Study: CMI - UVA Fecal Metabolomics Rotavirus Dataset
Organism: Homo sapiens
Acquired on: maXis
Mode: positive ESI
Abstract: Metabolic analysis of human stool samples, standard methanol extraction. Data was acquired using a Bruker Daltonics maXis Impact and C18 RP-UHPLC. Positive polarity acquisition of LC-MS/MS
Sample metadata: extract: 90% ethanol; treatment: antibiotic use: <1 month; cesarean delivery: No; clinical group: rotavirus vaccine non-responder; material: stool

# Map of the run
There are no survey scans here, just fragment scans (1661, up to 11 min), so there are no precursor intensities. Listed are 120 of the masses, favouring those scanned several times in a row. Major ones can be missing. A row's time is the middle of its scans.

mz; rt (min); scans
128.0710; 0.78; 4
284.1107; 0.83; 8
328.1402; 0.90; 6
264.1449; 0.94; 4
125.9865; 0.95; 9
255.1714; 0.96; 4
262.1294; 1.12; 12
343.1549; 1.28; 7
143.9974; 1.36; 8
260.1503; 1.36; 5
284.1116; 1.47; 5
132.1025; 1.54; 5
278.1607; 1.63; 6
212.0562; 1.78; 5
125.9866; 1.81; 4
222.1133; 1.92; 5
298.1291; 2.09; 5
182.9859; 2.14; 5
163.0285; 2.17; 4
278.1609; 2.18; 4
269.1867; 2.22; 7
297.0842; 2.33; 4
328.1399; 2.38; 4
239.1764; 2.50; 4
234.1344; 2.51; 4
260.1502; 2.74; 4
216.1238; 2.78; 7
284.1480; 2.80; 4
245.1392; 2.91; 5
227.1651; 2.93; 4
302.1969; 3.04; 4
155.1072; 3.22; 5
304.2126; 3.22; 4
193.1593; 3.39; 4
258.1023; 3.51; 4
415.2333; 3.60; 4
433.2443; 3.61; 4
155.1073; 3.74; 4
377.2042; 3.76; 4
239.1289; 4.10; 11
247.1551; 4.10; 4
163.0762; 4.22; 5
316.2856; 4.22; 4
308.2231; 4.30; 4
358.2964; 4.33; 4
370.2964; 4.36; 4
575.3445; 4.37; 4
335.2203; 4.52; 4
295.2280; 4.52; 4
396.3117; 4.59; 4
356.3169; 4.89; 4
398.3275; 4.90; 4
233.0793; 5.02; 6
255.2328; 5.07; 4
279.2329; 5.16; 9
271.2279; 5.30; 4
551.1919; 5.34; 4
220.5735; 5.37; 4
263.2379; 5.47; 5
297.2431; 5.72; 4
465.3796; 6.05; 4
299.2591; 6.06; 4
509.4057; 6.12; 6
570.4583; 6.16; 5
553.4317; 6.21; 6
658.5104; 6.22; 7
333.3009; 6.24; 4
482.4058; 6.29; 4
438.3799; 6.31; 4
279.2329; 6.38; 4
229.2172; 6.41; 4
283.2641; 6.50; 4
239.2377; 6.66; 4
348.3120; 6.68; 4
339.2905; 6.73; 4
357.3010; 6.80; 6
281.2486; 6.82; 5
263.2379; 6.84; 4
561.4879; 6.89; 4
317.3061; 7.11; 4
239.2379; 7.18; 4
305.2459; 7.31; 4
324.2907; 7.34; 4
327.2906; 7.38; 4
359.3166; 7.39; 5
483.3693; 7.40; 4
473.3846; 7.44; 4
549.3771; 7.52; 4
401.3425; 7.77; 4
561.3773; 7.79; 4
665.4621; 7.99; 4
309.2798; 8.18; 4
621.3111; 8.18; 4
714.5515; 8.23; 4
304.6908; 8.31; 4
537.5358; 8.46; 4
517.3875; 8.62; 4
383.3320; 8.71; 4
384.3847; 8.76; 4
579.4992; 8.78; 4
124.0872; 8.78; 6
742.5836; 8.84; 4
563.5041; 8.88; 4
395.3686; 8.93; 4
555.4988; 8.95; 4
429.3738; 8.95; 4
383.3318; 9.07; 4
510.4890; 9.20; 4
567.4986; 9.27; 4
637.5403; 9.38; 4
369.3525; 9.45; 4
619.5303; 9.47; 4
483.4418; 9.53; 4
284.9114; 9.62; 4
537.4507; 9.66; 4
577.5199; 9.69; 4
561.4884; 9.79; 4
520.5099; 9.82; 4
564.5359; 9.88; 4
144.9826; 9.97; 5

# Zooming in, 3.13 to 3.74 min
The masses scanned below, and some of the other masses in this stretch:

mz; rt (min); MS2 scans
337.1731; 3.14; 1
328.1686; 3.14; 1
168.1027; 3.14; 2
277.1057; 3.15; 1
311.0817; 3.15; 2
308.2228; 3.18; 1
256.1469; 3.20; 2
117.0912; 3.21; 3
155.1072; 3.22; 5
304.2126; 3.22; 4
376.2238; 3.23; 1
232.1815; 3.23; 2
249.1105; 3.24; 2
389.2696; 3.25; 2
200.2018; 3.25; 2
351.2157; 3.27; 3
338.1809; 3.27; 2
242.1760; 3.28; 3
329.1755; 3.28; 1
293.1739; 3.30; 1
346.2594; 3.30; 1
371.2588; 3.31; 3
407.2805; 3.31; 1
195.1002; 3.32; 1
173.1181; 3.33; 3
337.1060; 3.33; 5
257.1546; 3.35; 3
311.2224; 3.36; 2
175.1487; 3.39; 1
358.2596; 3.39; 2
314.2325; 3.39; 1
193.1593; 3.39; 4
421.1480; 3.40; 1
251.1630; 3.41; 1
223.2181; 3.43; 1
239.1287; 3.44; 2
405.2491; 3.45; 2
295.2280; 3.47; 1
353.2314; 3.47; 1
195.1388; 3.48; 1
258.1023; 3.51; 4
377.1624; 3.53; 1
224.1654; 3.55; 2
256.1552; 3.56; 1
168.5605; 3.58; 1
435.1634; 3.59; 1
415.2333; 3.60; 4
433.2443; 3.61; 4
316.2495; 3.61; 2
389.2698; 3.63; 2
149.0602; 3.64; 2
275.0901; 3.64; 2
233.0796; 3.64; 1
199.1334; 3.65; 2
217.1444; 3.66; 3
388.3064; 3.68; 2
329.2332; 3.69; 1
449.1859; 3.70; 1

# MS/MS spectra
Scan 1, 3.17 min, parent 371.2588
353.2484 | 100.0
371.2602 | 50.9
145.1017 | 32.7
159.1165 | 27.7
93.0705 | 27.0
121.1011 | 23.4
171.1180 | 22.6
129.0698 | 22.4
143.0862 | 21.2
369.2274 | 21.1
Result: The ion is C24H35O3+. (p = 1.00).
Peak assignments:
m/z 371.2602 precursor
m/z 353.2484 C24H33O2+
m/z 171.1180 C13H15+
m/z 159.1165 C12H15+
m/z 145.1017 C11H13+
m/z 143.0862 C11H11+
m/z 129.0698 C10H9+
m/z 121.1011 C9H13+
m/z 93.0705 C7H9+

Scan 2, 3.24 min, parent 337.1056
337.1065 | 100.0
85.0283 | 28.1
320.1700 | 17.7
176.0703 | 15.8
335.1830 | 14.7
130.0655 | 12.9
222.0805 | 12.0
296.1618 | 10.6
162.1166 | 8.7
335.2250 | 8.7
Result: Tentative composition C18H18NaO5+. This scan alone may not settle the call.

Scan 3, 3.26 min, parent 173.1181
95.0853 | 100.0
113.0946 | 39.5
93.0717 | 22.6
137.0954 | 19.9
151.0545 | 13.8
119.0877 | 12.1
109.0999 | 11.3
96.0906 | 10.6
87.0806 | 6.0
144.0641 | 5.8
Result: C9H17O3+; most likely C9H16O3 as [M+H]+. No structure assigned. (p = 0.82).
Peak assignments:
m/z 137.0954 C9H13O+
m/z 95.0853 C7H11+
m/z 87.0806 C5H11O+

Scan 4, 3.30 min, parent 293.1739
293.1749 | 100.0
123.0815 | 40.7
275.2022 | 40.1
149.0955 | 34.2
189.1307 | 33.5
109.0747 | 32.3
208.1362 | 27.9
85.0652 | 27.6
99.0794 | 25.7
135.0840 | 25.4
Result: Tentative composition C17H25O4+. The call may need more than this one scan. Much of the strong signal is not assigned to this ion.

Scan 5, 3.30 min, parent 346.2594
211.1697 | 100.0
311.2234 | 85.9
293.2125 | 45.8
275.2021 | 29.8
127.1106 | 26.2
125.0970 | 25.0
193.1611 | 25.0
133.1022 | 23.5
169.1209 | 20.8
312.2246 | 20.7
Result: Tentative composition C18H36NO5+. (p = 0.81).
Peak assignments:
m/z 311.2234 C18H31O4+
m/z 293.2125 C18H29O3+
m/z 275.2021 C18H27O2+
m/z 211.1697 C13H23O2+
m/z 133.1022 C10H13+
m/z 125.0970 C8H13O+

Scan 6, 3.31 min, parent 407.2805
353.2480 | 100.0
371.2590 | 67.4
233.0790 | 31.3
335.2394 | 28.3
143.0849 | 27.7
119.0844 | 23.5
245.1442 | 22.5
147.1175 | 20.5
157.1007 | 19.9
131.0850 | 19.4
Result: C24H39O5+; most likely C24H38O5 as [M+H]+. No structure assigned.

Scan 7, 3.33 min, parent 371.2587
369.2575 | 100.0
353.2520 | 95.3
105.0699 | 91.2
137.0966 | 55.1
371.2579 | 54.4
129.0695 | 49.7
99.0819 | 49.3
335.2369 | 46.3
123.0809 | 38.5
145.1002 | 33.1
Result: Comes out with scan 6, and together they fit one molecule, C24H38O5, as [M+H]+ there and [M+H-2H2O]+ here. So this ion is probably C24H35O3+.

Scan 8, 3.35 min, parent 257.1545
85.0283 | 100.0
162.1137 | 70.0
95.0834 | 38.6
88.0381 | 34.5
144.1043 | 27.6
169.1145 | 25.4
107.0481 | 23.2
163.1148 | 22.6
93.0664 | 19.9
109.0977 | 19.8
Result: Tentative composition C17H21O2+. This scan alone may not settle the call.

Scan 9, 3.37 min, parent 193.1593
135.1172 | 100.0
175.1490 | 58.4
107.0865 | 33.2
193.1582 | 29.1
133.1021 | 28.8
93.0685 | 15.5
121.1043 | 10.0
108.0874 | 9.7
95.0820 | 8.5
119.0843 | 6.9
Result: C13H21O+; most likely C13H20O as [M+H]+. No structure assigned. This scan alone may not settle the call. (p = 0.75).
Peak assignments:
m/z 193.1582 precursor
m/z 175.1490 C13H19+
m/z 135.1172 C10H15+
m/z 133.1021 C10H13+
m/z 107.0865 C8H11+
Structure candidates for C13H20O [M+H]+, most likely first:
1-(3-methyl-6-prop-1-en-2-ylcyclohex-2-en-1-yl)propan-2-one, C=C(C)C1CCC(C)=CC1CC(C)=O, p=8%
CC(=O)CCC1=C(C)C=CCC1(C)C, p=7%
other, p=85%

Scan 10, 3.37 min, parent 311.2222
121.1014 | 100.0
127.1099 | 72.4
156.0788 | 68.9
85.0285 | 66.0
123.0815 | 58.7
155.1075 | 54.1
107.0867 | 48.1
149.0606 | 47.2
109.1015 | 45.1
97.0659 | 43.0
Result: Tentative composition C18H31O4+.

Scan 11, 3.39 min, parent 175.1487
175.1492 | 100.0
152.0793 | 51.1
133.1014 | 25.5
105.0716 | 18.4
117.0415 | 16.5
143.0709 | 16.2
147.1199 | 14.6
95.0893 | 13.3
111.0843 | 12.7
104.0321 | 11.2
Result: Tentative composition C13H19+. Much of the strong signal is not assigned to this ion.

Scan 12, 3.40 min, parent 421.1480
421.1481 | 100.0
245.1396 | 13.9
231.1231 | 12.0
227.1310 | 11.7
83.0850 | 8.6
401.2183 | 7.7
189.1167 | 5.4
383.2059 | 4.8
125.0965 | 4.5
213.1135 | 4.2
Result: Tentative composition C19H26NaO9+. Another ion of the same compound would help confirm this.

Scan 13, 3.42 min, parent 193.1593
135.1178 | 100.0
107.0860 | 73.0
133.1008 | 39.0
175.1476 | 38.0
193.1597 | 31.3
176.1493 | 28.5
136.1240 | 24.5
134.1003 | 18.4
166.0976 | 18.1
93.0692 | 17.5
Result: The ion is C13H21O+. (p = 0.99).
Peak assignments:
m/z 193.1597 precursor
m/z 175.1476 C13H19+
m/z 135.1178 C10H15+
m/z 133.1008 C10H13+
m/z 107.0860 C8H11+
m/z 93.0692 C7H9+
Structure candidates for C13H20O [M+H]+, most likely first:
beta-ionone, CC(=O)C=CC1=C(C)CCCC1(C)C, p=21%
Ionone, CC(=O)C=CC1C(C)=CCCC1(C)C, p=14%
4-(3,5,6-trimethylcyclohex-2-en-1-yl)but-3-en-2-one, CC(=O)C=CC1C=C(C)CC(C)C1C, p=8%
4-(3,5,6-trimethylcyclohex-3-en-1-yl)but-3-en-2-one, CC(=O)C=CC1CC(C)=CC(C)C1C, p=4%
other, p=53%

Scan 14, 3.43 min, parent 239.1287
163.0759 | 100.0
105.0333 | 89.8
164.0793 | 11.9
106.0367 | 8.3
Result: C13H19O4+; most likely C13H18O4 as [M+H]+. No structure assigned. (p = 1.00). Class: Benzene and substituted derivatives.
Peak assignments:
m/z 163.0759 C10H11O2+
m/z 105.0333 C7H5O+

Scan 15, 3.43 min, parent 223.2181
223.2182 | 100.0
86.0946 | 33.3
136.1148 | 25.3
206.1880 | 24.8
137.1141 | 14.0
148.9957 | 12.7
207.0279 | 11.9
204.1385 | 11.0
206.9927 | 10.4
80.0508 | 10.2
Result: The ion is C14H27N2+. This scan alone may not settle the call.

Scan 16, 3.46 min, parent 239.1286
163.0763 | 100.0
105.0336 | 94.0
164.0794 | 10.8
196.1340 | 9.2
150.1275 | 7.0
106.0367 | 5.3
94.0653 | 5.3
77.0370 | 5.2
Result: C13H19O4+; most likely C13H18O4 as [M+H]+. No structure assigned. (p = 0.88). Class: Benzene and substituted derivatives. This scan alone may not settle the call.
Peak assignments:
m/z 163.0763 C10H11O2+
m/z 105.0336 C7H5O+

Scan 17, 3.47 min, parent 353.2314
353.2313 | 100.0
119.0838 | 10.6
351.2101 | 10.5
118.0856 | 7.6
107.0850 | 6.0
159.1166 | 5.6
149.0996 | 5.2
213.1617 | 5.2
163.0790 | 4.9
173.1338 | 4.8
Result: Tentative composition C18H34NaO5+. Another ion of the same compound would help confirm this.

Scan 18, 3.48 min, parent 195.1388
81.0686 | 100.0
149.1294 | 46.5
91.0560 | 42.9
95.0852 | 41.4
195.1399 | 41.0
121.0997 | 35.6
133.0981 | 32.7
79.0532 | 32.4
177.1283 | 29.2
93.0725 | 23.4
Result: The ion is C12H19O2+. Much of the strong signal is not assigned to this ion.

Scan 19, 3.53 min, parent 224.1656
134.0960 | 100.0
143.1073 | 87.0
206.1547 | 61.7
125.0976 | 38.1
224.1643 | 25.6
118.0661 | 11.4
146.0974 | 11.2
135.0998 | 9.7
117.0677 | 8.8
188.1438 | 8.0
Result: C13H22NO2+; most likely C13H21NO2 as [M+H]+. No structure assigned. (p = 0.95).
Peak assignments:
m/z 224.1643 precursor
m/z 206.1547 C13H20NO+
m/z 188.1438 C13H18N+
m/z 146.0974 C10H12N+
m/z 143.1073 C8H15O2+
m/z 134.0960 C9H12N+
m/z 118.0661 C8H8N+

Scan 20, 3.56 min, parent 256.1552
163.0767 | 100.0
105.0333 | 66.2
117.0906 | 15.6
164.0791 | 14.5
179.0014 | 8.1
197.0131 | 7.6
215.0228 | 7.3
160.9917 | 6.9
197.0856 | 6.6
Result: The ion is C13H22NO4+. This scan alone may not settle the call.

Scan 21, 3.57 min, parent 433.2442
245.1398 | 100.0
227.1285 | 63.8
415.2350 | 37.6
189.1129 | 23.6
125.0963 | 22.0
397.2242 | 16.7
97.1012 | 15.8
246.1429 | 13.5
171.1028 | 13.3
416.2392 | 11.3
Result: Tentative composition C21H37O9+.
Peak assignments:
m/z 415.2350 C21H35O8+
m/z 397.2242 C21H33O7+
m/z 245.1398 C12H21O5+
m/z 227.1285 C12H19O4+
m/z 189.1129 C9H17O4+
m/z 125.0963 C8H13O+
m/z 97.1012 C7H13+

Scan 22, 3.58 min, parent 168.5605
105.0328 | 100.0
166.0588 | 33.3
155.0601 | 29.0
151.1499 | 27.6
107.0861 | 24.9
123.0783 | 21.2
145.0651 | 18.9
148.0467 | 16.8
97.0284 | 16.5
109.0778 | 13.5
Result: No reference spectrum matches. Formula: undetermined.

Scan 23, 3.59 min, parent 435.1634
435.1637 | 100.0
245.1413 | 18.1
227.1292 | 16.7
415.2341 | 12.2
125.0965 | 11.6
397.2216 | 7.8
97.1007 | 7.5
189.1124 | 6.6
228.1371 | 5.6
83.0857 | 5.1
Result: Tentative composition C20H28NaO9+. Another ion of the same compound would help confirm this.

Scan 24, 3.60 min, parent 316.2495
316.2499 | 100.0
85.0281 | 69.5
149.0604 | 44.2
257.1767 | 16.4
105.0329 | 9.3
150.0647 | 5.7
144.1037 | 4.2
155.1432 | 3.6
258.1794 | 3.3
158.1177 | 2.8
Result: The ion is C17H34NO4+. (p = 0.98). Class: Fatty Acyls. This scan alone may not settle the call.
Peak assignments:
m/z 316.2499 precursor
m/z 158.1177 C8H16NO2+
m/z 155.1432 C10H19O+
m/z 149.0604 C9H9O2+
m/z 105.0329 C7H5O+
m/z 85.0281 C4H5O2+

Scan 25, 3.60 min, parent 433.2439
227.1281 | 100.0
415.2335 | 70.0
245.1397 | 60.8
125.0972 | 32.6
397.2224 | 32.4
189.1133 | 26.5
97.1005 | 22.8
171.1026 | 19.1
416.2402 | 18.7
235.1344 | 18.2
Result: Tentative composition C21H37O9+.
Peak assignments:
m/z 416.2402 C21H36O8+•
m/z 415.2335 C21H35O8+
m/z 397.2224 C21H33O7+
m/z 245.1397 C12H21O5+
m/z 227.1281 C12H19O4+
m/z 189.1133 C9H17O4+
m/z 171.1026 C9H15O3+
m/z 125.0972 C8H13O+
m/z 97.1005 C7H13+

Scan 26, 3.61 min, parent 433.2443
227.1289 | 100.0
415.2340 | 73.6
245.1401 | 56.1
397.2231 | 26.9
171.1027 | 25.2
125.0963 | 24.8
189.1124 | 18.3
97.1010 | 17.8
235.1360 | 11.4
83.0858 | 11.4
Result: Tentative composition C21H37O9+.
Peak assignments:
m/z 415.2340 C21H35O8+
m/z 397.2231 C21H33O7+
m/z 227.1289 C12H19O4+
m/z 189.1124 C9H17O4+
m/z 171.1027 C9H15O3+
m/z 125.0963 C8H13O+
m/z 97.1010 C7H13+
m/z 83.0858 C6H11+

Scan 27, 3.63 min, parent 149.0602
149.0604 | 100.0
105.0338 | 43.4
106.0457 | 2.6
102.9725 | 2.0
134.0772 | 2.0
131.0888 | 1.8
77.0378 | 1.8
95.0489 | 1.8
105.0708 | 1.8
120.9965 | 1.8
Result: C9H9O2+; most likely C9H8O2 as [M+H]+. No structure assigned. (p = 0.91).
Peak assignments:
m/z 149.0604 precursor
m/z 105.0708 C8H9+
m/z 105.0338 C7H5O+
m/z 95.0489 C6H7O+
m/z 77.0378 C6H5+

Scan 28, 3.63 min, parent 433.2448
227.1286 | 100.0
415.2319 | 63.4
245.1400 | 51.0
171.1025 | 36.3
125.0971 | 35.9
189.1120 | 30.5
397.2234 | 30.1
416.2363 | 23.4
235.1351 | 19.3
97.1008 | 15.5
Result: Tentative composition C21H37O9+.
Peak assignments:
m/z 415.2319 C21H35O8+
m/z 397.2234 C21H33O7+
m/z 227.1286 C12H19O4+
m/z 189.1120 C9H17O4+
m/z 171.1025 C9H15O3+
m/z 125.0971 C8H13O+
m/z 97.1008 C7H13+

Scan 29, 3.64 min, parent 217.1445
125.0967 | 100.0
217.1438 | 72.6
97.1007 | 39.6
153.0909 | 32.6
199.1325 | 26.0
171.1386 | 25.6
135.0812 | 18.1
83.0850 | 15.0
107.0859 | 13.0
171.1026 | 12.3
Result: The ion is C11H21O4+. (p = 1.00).
Peak assignments:
m/z 217.1438 precursor
m/z 199.1325 C11H19O3+
m/z 171.1386 C10H19O2+
m/z 171.1026 C9H15O3+
m/z 153.0909 C9H13O2+
m/z 135.0812 C9H11O+
m/z 125.0967 C8H13O+
m/z 107.0859 C8H11+
m/z 97.1007 C7H13+
m/z 83.0850 C6H11+

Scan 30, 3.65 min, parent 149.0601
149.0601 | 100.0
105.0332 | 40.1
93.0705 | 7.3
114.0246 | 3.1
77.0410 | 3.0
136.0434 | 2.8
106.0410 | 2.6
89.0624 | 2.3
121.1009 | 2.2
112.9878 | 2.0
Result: C9H9O2+; most likely C9H8O2 as [M+H]+. No structure assigned. (p = 0.93).
Peak assignments:
m/z 149.0601 precursor
m/z 105.0332 C7H5O+
m/z 93.0705 C7H9+
Structure candidates for C9H8O2 [M+H]+, most likely first:
Cinnamic acid, O=C(O)C=Cc1ccccc1, p=13%
Vinyl benzoate, C=COC(=O)c1ccccc1, p=9%
other, p=78%

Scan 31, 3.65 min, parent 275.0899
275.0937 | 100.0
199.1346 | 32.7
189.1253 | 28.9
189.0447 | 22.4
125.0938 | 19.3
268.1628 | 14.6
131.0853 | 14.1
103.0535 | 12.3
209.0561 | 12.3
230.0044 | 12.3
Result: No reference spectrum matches. Formula: undetermined. Low-mass fragments fit 131.0853 C10H11+.

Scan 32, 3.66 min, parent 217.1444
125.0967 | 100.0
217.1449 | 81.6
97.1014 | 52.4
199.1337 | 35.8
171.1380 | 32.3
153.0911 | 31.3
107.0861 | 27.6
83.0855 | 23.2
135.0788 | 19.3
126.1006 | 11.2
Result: The ion is C11H21O4+. (p = 1.00).
Peak assignments:
m/z 217.1449 precursor
m/z 199.1337 C11H19O3+
m/z 171.1380 C10H19O2+
m/z 153.0911 C9H13O2+
m/z 125.0967 C8H13O+
m/z 107.0861 C8H11+
m/z 97.1014 C7H13+
m/z 83.0855 C6H11+

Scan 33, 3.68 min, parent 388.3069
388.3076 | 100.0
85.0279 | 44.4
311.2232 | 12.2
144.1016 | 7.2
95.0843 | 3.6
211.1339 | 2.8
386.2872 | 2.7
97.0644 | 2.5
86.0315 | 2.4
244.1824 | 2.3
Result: Level 3: CAR 14:0;O | C21H41NO5 | [M+H]+.
Peak assignments:
m/z 388.3076 precursor
m/z 311.2232 C18H31O4+
m/z 211.1339 C12H19O3+
m/z 144.1016 C7H14NO2+
m/z 97.0644 C6H9O+
m/z 85.0279 C4H5O2+

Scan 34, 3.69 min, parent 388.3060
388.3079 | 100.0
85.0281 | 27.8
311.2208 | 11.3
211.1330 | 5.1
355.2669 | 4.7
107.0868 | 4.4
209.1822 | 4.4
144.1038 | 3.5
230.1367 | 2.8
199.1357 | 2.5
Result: Tentative composition C21H42NO5+. (p = 0.78). Class: Fatty Acyls.
Peak assignments:
m/z 388.3079 precursor
m/z 311.2208 C18H31O4+
m/z 211.1330 C12H19O3+
m/z 85.0281 C4H5O2+

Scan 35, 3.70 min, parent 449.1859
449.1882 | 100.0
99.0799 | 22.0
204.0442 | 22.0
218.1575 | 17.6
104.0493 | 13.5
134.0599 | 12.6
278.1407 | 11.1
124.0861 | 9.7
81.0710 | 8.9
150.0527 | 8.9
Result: C21H29N4O5S+; most likely C21H28N4O5S as [M+H]+. No structure assigned. This scan alone may not settle the call. (p = 0.75).
Peak assignments:
m/z 449.1882 precursor
m/z 218.1575 C11H24NOS+
m/z 134.0599 C8H8NO+
m/z 124.0861 C6H10N3+
m/z 104.0493 C7H6N+
m/z 99.0799 C6H11O+

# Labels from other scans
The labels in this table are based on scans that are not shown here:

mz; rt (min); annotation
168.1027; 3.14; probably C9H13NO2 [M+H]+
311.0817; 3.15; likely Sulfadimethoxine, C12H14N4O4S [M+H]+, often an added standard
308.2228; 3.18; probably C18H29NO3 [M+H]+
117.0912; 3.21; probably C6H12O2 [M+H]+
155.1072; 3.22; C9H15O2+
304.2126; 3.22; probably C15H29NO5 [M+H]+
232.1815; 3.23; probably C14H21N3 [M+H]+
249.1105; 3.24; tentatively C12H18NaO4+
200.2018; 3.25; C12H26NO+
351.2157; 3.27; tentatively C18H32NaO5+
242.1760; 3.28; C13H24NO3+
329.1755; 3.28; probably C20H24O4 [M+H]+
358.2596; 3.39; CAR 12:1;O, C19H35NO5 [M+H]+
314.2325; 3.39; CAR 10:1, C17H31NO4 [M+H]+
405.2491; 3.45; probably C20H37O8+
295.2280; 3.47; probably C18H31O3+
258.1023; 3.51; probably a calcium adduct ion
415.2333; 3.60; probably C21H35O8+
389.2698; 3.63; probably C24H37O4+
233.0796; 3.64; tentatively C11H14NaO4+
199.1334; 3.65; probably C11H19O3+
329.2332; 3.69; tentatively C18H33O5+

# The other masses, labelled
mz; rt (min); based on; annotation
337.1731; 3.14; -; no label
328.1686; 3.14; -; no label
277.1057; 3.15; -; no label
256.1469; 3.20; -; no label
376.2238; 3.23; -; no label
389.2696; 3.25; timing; probably [M+H-H2O]+ of the molecule that gives 407.2805 (C24H38O5)
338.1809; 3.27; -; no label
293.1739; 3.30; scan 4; tentatively C17H25O4+ (the spectrum may be mixed)
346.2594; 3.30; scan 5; tentatively C18H36NO5+
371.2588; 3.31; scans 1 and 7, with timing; probably [M+H-2H2O]+ of the molecule that gives 407.2805 (C24H38O5)
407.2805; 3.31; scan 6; probably C24H38O5 [M+H]+
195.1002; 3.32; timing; probably [M+Na]+ of the molecule that gives 173.1181 (C9H16O3)
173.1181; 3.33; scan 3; probably C9H16O3 [M+H]+
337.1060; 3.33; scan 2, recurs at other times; tentatively C18H18NaO5+ (perhaps background, or a peak's tail)
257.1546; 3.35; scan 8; tentatively C17H21O2+
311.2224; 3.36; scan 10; tentatively C18H31O4+
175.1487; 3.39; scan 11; tentatively C13H19+ (the spectrum may be mixed)
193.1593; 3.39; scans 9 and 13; probably C13H20O [M+H]+
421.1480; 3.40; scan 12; tentatively C19H26NaO9+
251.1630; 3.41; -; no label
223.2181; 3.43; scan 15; probably C14H27N2+
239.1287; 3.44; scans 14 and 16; probably C13H18O4 [M+H]+
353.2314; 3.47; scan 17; tentatively C18H34NaO5+
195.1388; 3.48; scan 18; probably C12H19O2+ (the spectrum may be mixed)
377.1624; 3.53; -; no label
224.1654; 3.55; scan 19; probably C13H21NO2 [M+H]+
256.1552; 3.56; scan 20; probably C13H22NO4+
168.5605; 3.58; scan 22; no label
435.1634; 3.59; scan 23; tentatively C20H28NaO9+
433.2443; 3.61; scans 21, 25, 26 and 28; tentatively C21H37O9+
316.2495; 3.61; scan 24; probably C17H34NO4+
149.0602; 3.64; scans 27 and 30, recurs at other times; probably C9H8O2 [M+H]+ (perhaps background, or a peak's tail)
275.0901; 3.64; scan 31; no label
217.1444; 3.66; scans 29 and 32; C11H21O4+
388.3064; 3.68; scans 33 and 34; CAR 14:0;O, C21H41NO5 [M+H]+
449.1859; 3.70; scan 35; probably C21H28N4O5S [M+H]+

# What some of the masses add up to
- At 3.31 min, 3 masses probably come from one molecule, C24H38O5: 407.2805 [M+H]+, 389.2696 [M+H-H2O]+ and 371.2588 [M+H-2H2O]+.
- At 3.33 min, 2 masses probably come from one molecule, C9H16O3: 173.1181 [M+H]+ and 195.1002 [M+Na]+.